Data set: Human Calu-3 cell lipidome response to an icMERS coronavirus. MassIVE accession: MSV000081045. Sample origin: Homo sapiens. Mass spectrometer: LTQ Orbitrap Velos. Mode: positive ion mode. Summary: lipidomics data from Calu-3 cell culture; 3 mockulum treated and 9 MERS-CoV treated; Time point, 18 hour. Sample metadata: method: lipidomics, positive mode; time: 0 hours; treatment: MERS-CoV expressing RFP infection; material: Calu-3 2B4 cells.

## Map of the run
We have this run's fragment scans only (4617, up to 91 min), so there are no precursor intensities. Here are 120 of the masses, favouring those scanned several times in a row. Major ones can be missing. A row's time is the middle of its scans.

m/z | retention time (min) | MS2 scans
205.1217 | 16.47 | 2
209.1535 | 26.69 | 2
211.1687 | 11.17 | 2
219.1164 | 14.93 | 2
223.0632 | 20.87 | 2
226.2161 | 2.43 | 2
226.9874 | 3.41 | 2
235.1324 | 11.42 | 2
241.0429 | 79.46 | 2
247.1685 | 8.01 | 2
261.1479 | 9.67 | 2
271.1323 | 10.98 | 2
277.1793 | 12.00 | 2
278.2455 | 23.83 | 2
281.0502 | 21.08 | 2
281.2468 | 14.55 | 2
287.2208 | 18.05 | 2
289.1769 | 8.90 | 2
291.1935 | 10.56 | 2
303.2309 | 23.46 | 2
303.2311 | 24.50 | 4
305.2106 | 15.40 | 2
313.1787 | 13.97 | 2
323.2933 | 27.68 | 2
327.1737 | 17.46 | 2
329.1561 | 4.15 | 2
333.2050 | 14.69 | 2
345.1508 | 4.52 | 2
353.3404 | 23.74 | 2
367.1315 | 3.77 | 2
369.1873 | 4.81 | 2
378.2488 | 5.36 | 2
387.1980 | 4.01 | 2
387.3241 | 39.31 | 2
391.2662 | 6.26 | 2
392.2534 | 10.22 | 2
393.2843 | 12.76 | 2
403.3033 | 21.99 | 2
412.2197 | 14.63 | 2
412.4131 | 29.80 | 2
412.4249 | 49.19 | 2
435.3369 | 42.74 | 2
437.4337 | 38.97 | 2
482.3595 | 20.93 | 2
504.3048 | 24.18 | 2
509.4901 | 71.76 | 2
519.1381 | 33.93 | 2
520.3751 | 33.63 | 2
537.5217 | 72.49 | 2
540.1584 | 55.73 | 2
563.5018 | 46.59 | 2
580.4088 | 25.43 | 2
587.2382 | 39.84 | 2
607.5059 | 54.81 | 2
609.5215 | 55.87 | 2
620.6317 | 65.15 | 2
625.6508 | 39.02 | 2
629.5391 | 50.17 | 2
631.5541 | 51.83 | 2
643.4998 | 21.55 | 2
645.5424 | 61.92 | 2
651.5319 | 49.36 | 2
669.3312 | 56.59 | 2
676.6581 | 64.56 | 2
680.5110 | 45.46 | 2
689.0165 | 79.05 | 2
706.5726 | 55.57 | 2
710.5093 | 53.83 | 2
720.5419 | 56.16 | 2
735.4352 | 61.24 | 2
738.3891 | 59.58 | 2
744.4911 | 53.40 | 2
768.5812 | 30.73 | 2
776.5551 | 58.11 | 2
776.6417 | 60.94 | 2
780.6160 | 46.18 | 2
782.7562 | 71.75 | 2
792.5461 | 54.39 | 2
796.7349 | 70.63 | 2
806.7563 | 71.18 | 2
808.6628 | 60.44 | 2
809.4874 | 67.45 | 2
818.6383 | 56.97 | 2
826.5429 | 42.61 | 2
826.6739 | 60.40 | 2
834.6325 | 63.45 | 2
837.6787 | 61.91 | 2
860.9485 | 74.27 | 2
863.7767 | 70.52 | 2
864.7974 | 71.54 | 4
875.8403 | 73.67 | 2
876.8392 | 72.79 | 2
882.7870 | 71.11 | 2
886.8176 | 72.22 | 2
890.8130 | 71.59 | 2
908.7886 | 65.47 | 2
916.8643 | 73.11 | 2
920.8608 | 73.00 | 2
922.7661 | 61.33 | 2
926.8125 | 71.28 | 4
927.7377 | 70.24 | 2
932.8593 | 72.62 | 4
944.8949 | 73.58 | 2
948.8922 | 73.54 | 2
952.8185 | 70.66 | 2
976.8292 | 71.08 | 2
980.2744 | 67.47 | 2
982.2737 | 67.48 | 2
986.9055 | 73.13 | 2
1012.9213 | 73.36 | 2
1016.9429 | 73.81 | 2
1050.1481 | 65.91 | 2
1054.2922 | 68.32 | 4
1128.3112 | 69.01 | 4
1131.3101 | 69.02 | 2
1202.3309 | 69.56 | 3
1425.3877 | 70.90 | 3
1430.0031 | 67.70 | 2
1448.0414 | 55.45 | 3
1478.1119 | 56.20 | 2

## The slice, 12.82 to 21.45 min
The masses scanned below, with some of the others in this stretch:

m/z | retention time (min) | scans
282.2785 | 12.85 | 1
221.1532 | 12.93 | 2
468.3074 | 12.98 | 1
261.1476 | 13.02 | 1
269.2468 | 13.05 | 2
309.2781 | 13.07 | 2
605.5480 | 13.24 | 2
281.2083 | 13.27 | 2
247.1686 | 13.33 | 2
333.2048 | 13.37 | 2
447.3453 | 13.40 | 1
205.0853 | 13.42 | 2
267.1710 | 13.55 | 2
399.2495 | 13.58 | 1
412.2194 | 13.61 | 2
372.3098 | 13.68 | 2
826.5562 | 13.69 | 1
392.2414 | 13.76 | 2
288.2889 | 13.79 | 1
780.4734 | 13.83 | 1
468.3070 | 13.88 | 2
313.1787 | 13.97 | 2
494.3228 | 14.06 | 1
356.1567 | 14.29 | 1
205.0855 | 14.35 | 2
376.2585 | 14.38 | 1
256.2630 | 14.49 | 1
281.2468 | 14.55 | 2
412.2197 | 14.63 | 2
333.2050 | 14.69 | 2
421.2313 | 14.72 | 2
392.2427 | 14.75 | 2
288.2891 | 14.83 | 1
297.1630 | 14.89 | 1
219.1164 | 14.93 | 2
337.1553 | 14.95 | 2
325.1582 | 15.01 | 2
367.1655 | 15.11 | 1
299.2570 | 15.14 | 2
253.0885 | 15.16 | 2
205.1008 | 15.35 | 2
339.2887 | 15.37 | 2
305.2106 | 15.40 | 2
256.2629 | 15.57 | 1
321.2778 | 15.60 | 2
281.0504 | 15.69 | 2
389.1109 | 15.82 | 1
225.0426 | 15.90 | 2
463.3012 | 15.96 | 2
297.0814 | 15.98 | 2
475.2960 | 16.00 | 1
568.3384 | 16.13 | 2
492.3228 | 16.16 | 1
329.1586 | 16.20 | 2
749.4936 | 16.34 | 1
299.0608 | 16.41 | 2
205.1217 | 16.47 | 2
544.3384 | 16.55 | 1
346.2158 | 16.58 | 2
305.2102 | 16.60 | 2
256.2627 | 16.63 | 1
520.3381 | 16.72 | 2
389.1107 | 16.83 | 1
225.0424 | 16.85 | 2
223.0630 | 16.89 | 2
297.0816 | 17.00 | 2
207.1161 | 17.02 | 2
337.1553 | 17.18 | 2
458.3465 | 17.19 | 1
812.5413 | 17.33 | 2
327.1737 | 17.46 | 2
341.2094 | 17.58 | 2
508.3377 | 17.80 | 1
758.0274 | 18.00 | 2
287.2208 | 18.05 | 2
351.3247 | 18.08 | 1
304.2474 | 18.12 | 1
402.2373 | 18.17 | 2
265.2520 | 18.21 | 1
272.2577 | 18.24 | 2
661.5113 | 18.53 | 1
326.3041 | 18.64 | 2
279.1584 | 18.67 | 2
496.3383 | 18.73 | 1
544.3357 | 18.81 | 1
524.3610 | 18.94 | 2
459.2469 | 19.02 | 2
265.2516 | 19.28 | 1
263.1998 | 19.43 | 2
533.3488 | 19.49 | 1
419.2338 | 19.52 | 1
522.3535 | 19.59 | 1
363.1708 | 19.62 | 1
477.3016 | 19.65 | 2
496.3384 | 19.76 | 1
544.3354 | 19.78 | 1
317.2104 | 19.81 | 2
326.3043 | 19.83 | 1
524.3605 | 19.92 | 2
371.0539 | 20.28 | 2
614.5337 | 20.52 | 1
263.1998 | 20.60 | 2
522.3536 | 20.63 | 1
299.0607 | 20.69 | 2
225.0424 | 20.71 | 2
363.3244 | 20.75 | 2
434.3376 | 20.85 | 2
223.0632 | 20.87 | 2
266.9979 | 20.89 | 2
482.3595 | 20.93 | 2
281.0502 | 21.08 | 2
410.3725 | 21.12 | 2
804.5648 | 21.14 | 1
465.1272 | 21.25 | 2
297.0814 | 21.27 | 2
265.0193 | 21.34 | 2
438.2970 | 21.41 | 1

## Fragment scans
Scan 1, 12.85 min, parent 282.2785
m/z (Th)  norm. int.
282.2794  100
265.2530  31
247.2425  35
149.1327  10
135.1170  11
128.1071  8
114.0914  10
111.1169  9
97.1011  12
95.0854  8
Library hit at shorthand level: FA 18:1 amide | C18H35NO | [M+H]+.
Peak assignments:
  95.0854 C7H11+
  97.1011 C7H13+
  111.1169 C8H15+
  114.0914 C6H12NO+
  128.1071 C7H14NO+
  135.1170 C10H15+
  149.1327 C11H17+
  247.2425 C18H31+ (H2O + NH3 lost)
  265.2530 C18H33O+ (NH3 lost)
  282.2794 C18H36NO+ (precursor)

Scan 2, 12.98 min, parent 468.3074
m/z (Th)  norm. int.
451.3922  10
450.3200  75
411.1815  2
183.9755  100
Ion formula probably C22H47NO7P+. A better scan would help confirm this.

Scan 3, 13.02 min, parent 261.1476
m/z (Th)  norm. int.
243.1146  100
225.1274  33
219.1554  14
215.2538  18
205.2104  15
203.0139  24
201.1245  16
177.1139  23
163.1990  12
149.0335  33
Composition C16H21O3+; not identified further. A better scan would help confirm this. Some main peaks are unassigned, so the spectrum may be mixed.

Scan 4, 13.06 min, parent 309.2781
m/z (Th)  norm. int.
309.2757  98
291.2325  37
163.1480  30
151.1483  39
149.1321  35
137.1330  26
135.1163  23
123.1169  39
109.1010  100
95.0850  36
Composition C20H37O2+; not identified further.
Peak assignments:
  95.0850 C7H11+
  109.1010 C8H13+
  123.1169 C9H15+
  135.1163 C10H15+
  137.1330 C10H17+
  149.1321 C11H17+
  151.1483 C11H19+
  163.1480 C12H19+
  309.2757 C20H37O2+ (precursor)

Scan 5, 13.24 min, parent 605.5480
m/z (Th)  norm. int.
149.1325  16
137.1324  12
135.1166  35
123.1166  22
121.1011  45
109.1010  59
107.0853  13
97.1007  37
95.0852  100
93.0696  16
Likely formula C39H74O5 ([M+H-H2O]+, ion C39H73O4+).
Peak assignments:
  93.0696 C7H9+
  95.0852 C7H11+
  97.1007 C7H13+
  107.0853 C8H11+
  109.1010 C8H13+
  121.1011 C9H13+
  123.1166 C9H15+
  135.1166 C10H15+
  137.1324 C10H17+
  149.1325 C11H17+

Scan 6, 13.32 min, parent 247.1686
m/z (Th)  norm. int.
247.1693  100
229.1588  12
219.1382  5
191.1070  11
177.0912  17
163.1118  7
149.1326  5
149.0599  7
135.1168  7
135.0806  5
Composition C16H23O2+; not identified further.
Peak assignments:
  135.0806 C9H11O+
  135.1168 C10H15+
  149.0599 C9H9O2+ (C7H14 lost)
  149.1326 C11H17+ (C5H6O2 lost)
  163.1118 C11H15O+ (C5H8O lost)
  177.0912 C11H13O2+ (C5H10 lost)
  191.1070 C12H15O2+ (C4H8 lost)
  219.1382 C14H19O2+ (C2H4 lost)
  229.1588 C16H21O+ (H2O lost)
  247.1693 C16H23O2+ (precursor)
Chance of each structure for C16H22O2 [M+H]+:
  3-(4-ethoxyphenyl)-2,2-diethylcyclobutan-1-one, CCOc1ccc(C2CC(=O)C2(CC)CC)cc1: 10%
  none of these: 90%

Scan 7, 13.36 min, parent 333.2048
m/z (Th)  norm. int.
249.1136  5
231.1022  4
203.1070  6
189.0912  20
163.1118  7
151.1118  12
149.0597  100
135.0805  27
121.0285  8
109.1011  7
Composition C20H29O4+; not identified further.
Peak assignments:
  109.1011 C8H13+
  121.0285 C7H5O2+
  135.0805 C9H11O+
  149.0597 C9H9O2+
  151.1118 C10H15O+
  163.1118 C11H15O+
  189.0912 C12H13O2+
  203.1070 C13H15O2+

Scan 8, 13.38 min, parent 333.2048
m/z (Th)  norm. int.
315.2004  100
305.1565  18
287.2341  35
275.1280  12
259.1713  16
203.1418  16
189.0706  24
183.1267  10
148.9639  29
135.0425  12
Ion formula probably C20H29O4+. Some main peaks are unassigned, so the spectrum may be mixed.

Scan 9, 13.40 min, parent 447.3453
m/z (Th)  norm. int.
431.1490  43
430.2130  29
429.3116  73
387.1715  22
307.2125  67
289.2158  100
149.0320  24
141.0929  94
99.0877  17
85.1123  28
Ion formula probably C28H47O4+. Some main peaks are unassigned, so the spectrum may be mixed.

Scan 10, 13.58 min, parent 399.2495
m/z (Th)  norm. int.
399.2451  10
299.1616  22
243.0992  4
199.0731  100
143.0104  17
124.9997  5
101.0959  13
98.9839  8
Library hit: Tri(butoxyethyl)phosphate; C18H39O7P; [M+H]+; C(CC)COCCOP(=O)(OCCOCCCC)OCCOCCCC.
Peak assignments:
  98.9839 H4O4P+
  101.0959 C6H13O+ from *CCOCCCC
  124.9997 C2H6O4P+
  143.0104 C2H8O5P+
  199.0731 C6H16O5P+
  243.0992 C8H20O6P+
  299.1616 C12H28O6P+ from *OP(=O)(OCCOCCCC)OCCOCCCC

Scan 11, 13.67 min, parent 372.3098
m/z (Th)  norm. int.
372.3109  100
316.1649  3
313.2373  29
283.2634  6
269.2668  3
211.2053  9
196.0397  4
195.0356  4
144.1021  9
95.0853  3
Composition C21H42NO4+; not identified further. Likely class: Fatty Acyls.
Peak assignments:
  95.0853 C7H11+
  144.1021 C7H14NO2+
  211.2053 C14H27O+
  283.2634 C18H35O2+ (C3H7NO2 lost)
  313.2373 C18H33O4+ (C3H9N lost)
  372.3109 C21H42NO4+ (precursor)

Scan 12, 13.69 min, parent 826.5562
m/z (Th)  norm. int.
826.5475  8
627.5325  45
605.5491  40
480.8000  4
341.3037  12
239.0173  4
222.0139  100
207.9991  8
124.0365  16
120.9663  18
Ion formula probably C43H82NNaO10P+.
Peak assignments:
  124.0365 C4H7NNaO2+
  207.9991 C3H8NNaO6P+
  222.0139 C4H10NNaO6P+
  341.3037 C21H41O3+
  826.5475 C43H82NNaO10P+ (precursor)
Chance of each structure for C43H82NO10P [M+Na]+:
  CCCCCCCCC=CCCCCCCCC(=O)OC(COC(=O)CCCCCCCCCCCCCCCCC)COP(=O)(O)OCCNCC(=O)O: 7%
  PT(18:0/18:1(9Z)), CCCCCCCCC=CCCCCCCCC(=O)OC(COC(=O)CCCCCCCCCCCCCCCCC)COP(=O)(O)OC(C)C(N)C(=O)O: 6%
  none of these: 87%

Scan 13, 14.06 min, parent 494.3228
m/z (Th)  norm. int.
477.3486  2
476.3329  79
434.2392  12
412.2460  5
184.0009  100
Ion formula probably C24H49NO7P+.
Peak assignments:
  184.0009 C3H7NO6P+
  412.2460 C18H39NO7P+ (C6H10 lost)

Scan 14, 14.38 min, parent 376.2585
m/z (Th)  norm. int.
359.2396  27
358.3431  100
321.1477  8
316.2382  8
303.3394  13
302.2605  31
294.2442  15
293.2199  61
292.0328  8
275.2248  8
Ion formula probably C21H34N3O3+. A better scan would help confirm this.

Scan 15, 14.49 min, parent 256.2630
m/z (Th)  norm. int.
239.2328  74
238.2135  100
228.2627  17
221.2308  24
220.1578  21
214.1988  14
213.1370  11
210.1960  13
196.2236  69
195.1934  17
Ion formula probably C16H34NO+. Some main peaks are unassigned, so the spectrum may be mixed.

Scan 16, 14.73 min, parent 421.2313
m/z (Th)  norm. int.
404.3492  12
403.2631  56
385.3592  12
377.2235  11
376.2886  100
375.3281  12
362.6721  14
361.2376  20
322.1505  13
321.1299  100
Composition C18H39NaO7P+; not identified further. A better scan would help confirm this.

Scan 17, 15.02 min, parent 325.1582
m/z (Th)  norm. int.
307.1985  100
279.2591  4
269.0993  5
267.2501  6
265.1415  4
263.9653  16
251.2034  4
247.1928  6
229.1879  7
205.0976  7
Ion formula probably C24H21O+. A better scan would help confirm this. Some main peaks are unassigned, so the spectrum may be mixed.

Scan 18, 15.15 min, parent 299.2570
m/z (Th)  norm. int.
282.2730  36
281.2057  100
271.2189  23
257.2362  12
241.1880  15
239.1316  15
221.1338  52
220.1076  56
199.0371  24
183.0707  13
Ion formula probably C18H35O3+. Some main peaks are unassigned, so the spectrum may be mixed.

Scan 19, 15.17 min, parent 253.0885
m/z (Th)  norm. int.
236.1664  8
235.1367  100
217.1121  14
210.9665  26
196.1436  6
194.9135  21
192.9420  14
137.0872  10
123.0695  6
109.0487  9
Mass differences fit HCl to 217.1121. Low-mass fragments fit 109.0487 C3H9O4+.

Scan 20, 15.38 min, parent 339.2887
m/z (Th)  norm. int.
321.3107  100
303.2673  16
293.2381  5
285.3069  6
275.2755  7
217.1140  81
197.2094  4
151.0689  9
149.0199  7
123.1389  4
Composition C21H39O3+; not identified further. A better scan would help confirm this. Some main peaks are unassigned, so the spectrum may be mixed.

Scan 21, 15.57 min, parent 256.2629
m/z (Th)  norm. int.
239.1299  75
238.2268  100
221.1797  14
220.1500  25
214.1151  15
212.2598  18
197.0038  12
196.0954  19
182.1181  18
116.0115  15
Ion formula probably C16H34NO+. Some main peaks are unassigned, so the spectrum may be mixed.

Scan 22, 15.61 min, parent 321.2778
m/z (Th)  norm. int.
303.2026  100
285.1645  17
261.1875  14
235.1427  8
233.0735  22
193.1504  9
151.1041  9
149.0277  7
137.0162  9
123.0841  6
Composition C21H37O2+; not identified further. A better scan would help confirm this. Some main peaks are unassigned, so the spectrum may be mixed.

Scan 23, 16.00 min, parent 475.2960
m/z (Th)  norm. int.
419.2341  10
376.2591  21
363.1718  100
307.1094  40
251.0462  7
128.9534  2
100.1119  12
Likely formula C28H43O4P ([M+H]+, ion C28H44O4P+).
Peak assignments:
  251.0462 C12H12O4P+
  307.1094 C16H20O4P+
  363.1718 C20H28O4P+
  419.2341 C24H36O4P+ (C4H8 lost)
Chance of each structure for C28H43O4P [M+H]+:
  bis(2,4-ditert-butylphenyl) hydrogen phosphate, CC(C)(C)c1ccc(OP(=O)(O)Oc2ccc(C(C)(C)C)cc2C(C)(C)C)c(C(C)(C)C)c1: 35%
  none of these: 65%

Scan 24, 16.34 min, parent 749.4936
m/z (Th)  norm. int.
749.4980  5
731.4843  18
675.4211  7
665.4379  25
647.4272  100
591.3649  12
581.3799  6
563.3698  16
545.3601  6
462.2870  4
Mass differences fit H2O to 731.4843. Candidate ion formulas, none certain: C41H69N2O10+ 0.27.

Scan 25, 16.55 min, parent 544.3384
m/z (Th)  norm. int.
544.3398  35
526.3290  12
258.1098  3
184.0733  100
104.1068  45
Probably LPC 20:4, C28H50NO7P, as [M+H]+.
Peak assignments:
  104.1068 C5H14NO+
  184.0733 C5H15NO4P+
  526.3290 C28H49NO6P+ (H2O lost)
  544.3398 C28H51NO7P+ (precursor)

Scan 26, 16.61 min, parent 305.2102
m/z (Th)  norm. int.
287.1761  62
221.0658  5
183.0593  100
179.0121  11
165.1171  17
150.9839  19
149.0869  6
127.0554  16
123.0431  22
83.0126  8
Composition C19H29O3+; not identified further. A better scan would help confirm this. Some main peaks are unassigned, so the spectrum may be mixed.

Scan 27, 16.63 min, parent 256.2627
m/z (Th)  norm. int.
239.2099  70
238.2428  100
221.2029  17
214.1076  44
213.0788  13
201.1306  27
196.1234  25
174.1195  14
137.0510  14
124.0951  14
Ion formula probably C16H34NO+. Some main peaks are unassigned, so the spectrum may be mixed.

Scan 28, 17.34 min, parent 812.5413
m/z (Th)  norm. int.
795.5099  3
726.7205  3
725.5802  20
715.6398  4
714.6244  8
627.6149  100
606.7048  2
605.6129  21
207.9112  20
Ion formula probably C44H79NO10P+. A better scan would help confirm this. Some main peaks are unassigned, so the spectrum may be mixed.

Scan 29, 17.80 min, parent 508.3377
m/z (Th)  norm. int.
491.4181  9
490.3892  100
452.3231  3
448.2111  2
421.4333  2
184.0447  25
Ion formula probably C25H51NO7P+. Some main peaks are unassigned, so the spectrum may be mixed.

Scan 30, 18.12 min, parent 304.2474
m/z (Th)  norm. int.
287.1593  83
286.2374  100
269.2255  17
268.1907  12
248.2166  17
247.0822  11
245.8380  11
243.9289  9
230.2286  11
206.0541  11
Ion formula probably C16H34NO4+. Some main peaks are unassigned, so the spectrum may be mixed.

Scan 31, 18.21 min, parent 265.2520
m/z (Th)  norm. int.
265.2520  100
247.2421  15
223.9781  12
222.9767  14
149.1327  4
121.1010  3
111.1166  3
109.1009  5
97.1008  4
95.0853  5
Composition C18H33O+; not identified further. Likely class: Fatty Acyls.
Peak assignments:
  95.0853 C7H11+
  97.1008 C7H13+
  109.1009 C8H13+
  111.1166 C8H15+
  121.1010 C9H13+
  149.1327 C11H17+
  247.2421 C18H31+ (H2O lost)
  265.2520 C18H33O+ (precursor)

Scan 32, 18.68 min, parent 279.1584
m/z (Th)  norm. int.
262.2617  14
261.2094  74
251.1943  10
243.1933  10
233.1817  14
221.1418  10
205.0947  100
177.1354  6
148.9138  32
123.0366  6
Composition C16H23O4+; not identified further. A better scan would help confirm this. Some main peaks are unassigned, so the spectrum may be mixed.

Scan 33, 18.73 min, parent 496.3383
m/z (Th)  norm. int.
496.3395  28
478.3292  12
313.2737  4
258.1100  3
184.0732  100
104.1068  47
Lipid: LPC 16:0 (C24H50NO7P, [M+H]+).
Peak assignments:
  104.1068 C5H14NO+
  184.0732 C5H15NO4P+
  478.3292 C24H49NO6P+ (H2O lost)
  496.3395 C24H51NO7P+ (precursor)

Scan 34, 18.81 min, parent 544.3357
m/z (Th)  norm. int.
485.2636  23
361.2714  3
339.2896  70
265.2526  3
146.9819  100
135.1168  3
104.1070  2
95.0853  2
Likely formula C26H52NO7P ([M+Na]+, ion C26H52NNaO7P+). Likely class: Glycerophospholipids.
Peak assignments:
  146.9819 C2H5NaO4P+
  339.2896 C21H39O3+
  485.2636 C23H43NaO7P+ (C3H9N lost)

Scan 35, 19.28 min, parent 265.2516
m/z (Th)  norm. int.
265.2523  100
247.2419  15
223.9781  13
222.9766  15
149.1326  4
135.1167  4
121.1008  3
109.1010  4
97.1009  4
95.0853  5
Composition C18H33O+; not identified further. Likely class: Fatty Acyls.
Peak assignments:
  95.0853 C7H11+
  97.1009 C7H13+
  109.1010 C8H13+
  121.1008 C9H13+
  135.1167 C10H15+
  149.1326 C11H17+
  247.2419 C18H31+ (H2O lost)
  265.2523 C18H33O+ (precursor)

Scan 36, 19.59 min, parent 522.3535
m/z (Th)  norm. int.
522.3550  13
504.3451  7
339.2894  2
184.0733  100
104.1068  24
lysophosphatidylcholine; LPC 18:1; C26H52NO7P; [M+H]+. The chain is known only by its carbons and double bonds.
Peak assignments:
  104.1068 C5H14NO+
  184.0733 C5H15NO4P+
  504.3451 C26H51NO6P+ (H2O lost)
  522.3550 C26H53NO7P+ (precursor)

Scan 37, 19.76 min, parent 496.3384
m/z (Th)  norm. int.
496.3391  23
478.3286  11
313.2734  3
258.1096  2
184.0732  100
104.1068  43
lysophosphatidylcholine; LPC 16:0; C24H50NO7P; [M+H]+.
Peak assignments:
  104.1068 C5H14NO+
  184.0732 C5H15NO4P+
  478.3286 C24H49NO6P+ (H2O lost)
  496.3391 C24H51NO7P+ (precursor)

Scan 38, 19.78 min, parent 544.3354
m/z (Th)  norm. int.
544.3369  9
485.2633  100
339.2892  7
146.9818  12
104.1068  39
Lipid LPC 18:1 (C26H52NO7P, [M+Na]+), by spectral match. Double-bond position and branching are not determined.
Peak assignments:
  104.1068 C5H14NO+
  146.9818 C2H5NaO4P+
  339.2892 C21H39O3+
  485.2633 C23H43NaO7P+ (C3H9N lost)
  544.3369 C26H52NNaO7P+ (precursor)

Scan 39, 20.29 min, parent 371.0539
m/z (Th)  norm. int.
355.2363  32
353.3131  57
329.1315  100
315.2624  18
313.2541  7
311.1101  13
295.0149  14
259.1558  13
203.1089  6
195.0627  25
Reads as metal adduct ion. A better scan would help confirm this.

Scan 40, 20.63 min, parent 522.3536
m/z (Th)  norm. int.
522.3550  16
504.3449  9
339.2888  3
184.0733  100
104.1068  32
LPC 18:1, C26H52NO7P, [M+H]+; lysophosphatidylcholine by its class-specific fragments.
Peak assignments:
  104.1068 C5H14NO+
  184.0733 C5H15NO4P+
  504.3449 C26H51NO6P+ (H2O lost)
  522.3550 C26H53NO7P+ (precursor)

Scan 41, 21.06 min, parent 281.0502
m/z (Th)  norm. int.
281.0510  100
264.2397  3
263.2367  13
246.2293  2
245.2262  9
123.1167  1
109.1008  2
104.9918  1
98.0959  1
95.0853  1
No annotation.

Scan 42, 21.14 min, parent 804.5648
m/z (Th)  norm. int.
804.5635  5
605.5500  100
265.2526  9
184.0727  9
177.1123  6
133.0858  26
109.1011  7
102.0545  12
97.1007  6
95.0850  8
Low-mass fragments fit 133.0858 C6H13O3+, 109.1011 C8H13+, 102.0545 C4H8NO2+, 97.1007 C7H13+, 95.0850 C7H11+.

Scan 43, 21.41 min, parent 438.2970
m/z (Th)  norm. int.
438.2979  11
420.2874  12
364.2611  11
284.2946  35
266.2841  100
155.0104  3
C21H44NO6P, seen as [M+H]+: LPE O-16:1.
Peak assignments:
  155.0104 C3H8O5P+
  266.2841 C18H36N+
  284.2946 C18H38NO+
  364.2611 C18H39NO4P+ (C3H6O2 lost)
  420.2874 C21H43NO5P+ (H2O lost)
  438.2979 C21H45NO6P+ (precursor)

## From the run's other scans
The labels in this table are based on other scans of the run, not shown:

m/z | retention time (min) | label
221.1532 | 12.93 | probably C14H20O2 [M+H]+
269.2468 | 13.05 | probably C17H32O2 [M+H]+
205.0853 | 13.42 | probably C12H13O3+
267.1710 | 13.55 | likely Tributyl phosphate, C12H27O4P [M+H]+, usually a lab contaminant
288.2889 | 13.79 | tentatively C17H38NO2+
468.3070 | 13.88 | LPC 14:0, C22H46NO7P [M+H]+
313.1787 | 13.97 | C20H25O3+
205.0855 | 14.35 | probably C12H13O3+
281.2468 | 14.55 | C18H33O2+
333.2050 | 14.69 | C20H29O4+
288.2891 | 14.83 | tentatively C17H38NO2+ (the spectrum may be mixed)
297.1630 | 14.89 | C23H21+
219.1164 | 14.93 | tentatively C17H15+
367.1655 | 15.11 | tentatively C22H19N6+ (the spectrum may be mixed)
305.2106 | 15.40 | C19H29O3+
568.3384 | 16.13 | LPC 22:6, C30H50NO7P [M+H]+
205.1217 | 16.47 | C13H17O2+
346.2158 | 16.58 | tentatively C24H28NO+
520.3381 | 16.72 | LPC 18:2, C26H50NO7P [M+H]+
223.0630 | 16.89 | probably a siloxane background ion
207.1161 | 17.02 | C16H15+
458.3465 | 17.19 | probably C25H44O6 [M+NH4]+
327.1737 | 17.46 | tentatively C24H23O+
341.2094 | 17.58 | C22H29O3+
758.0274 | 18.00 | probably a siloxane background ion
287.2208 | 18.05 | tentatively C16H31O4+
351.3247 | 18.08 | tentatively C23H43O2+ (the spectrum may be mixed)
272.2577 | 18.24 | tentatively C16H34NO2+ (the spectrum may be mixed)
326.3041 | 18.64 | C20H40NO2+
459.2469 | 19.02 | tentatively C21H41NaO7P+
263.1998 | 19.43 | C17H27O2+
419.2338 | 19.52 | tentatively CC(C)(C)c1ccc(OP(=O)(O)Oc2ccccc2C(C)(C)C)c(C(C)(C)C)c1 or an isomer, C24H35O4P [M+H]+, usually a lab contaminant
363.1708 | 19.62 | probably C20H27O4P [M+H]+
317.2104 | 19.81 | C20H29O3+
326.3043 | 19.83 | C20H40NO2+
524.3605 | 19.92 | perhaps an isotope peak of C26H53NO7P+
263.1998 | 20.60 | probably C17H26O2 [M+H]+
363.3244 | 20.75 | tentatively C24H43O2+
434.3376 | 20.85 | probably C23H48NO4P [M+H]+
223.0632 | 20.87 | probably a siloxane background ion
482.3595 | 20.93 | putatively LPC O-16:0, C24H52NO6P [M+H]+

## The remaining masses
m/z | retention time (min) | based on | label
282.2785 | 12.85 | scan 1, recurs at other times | putatively FA 18:1 amide, C18H35NO [M+H]+, usually a lab contaminant (perhaps background, or a peak's tail)
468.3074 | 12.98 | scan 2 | tentatively C22H47NO7P+
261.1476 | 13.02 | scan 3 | probably C16H21O3+ (the spectrum may be mixed)
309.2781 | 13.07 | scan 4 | C20H37O2+
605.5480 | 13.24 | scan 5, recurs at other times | probably C39H74O5 [M+H-H2O]+ (perhaps background, or a peak's tail)
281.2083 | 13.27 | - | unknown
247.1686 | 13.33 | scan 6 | C16H23O2+
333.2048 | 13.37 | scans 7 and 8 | C20H29O4+
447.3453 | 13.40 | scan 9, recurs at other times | tentatively C28H47O4+ (the spectrum may be mixed) (perhaps background, or a peak's tail)
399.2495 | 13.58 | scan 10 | putatively Tri(butoxyethyl)phosphate, C18H39O7P [M+H]+, usually a lab contaminant
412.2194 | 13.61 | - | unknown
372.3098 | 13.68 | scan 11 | C21H42NO4+
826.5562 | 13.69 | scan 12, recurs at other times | tentatively C43H82NNaO10P+ (perhaps background, or a peak's tail)
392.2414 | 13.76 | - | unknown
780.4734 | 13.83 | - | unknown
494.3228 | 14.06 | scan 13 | tentatively C24H49NO7P+
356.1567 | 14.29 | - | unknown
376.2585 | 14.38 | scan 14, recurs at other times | tentatively C21H34N3O3+ (perhaps background, or a peak's tail)
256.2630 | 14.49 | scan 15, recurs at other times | tentatively C16H34NO+ (the spectrum may be mixed) (perhaps background, or a peak's tail)
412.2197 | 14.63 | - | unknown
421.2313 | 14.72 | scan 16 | probably C18H39NaO7P+
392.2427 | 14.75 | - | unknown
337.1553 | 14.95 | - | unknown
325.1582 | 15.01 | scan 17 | tentatively C24H21O+ (the spectrum may be mixed)
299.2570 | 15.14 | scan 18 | tentatively C18H35O3+ (the spectrum may be mixed)
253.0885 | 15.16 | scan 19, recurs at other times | unknown (perhaps background, or a peak's tail)
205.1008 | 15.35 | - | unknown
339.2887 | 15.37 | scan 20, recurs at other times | probably C21H39O3+ (the spectrum may be mixed) (perhaps background, or a peak's tail)
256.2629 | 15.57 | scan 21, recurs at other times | tentatively C16H34NO+ (the spectrum may be mixed) (perhaps background, or a peak's tail)
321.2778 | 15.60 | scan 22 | probably C21H37O2+ (the spectrum may be mixed)
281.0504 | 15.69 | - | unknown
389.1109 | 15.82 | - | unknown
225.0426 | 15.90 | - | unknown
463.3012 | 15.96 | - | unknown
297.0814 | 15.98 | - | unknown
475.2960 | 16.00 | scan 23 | probably C28H43O4P [M+H]+
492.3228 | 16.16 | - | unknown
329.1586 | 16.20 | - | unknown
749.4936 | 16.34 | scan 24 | unknown
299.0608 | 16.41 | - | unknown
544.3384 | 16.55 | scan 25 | likely LPC 20:4, C28H50NO7P [M+H]+
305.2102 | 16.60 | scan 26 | probably C19H29O3+ (the spectrum may be mixed)
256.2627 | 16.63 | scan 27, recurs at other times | tentatively C16H34NO+ (the spectrum may be mixed) (perhaps background, or a peak's tail)
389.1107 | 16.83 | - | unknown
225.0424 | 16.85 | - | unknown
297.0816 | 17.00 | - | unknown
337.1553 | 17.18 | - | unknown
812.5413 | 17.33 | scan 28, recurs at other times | tentatively C44H79NO10P+ (the spectrum may be mixed) (perhaps background, or a peak's tail)
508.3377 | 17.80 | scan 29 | tentatively C25H51NO7P+ (the spectrum may be mixed)
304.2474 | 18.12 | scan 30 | tentatively C16H34NO4+ (the spectrum may be mixed)
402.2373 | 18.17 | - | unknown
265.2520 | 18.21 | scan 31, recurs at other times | C18H33O+ (perhaps background, or a peak's tail)
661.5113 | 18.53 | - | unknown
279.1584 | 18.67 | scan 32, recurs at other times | probably C16H23O4+ (the spectrum may be mixed) (perhaps background, or a peak's tail)
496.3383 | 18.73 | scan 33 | LPC 16:0, C24H50NO7P [M+H]+
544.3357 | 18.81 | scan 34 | probably C26H52NO7P [M+Na]+
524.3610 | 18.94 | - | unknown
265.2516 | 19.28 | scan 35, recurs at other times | C18H33O+ (perhaps background, or a peak's tail)
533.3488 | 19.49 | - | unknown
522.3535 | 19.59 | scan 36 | LPC 18:1, C26H52NO7P [M+H]+
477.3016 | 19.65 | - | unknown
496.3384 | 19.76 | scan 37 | LPC 16:0, C24H50NO7P [M+H]+
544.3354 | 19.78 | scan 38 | putatively LPC 18:1, C26H52NO7P [M+Na]+
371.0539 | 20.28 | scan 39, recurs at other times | probably a metal adduct ion (perhaps background, or a peak's tail)
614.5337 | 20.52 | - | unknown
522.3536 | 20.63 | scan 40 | LPC 18:1, C26H52NO7P [M+H]+
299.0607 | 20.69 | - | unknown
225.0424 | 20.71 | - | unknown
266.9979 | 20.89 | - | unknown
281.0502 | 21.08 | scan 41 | unknown
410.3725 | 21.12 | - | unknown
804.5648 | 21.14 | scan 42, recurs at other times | unknown (perhaps background, or a peak's tail)
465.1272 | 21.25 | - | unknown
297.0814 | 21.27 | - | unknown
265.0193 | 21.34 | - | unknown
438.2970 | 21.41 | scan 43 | putatively LPE O-16:1, C21H44NO6P [M+H]+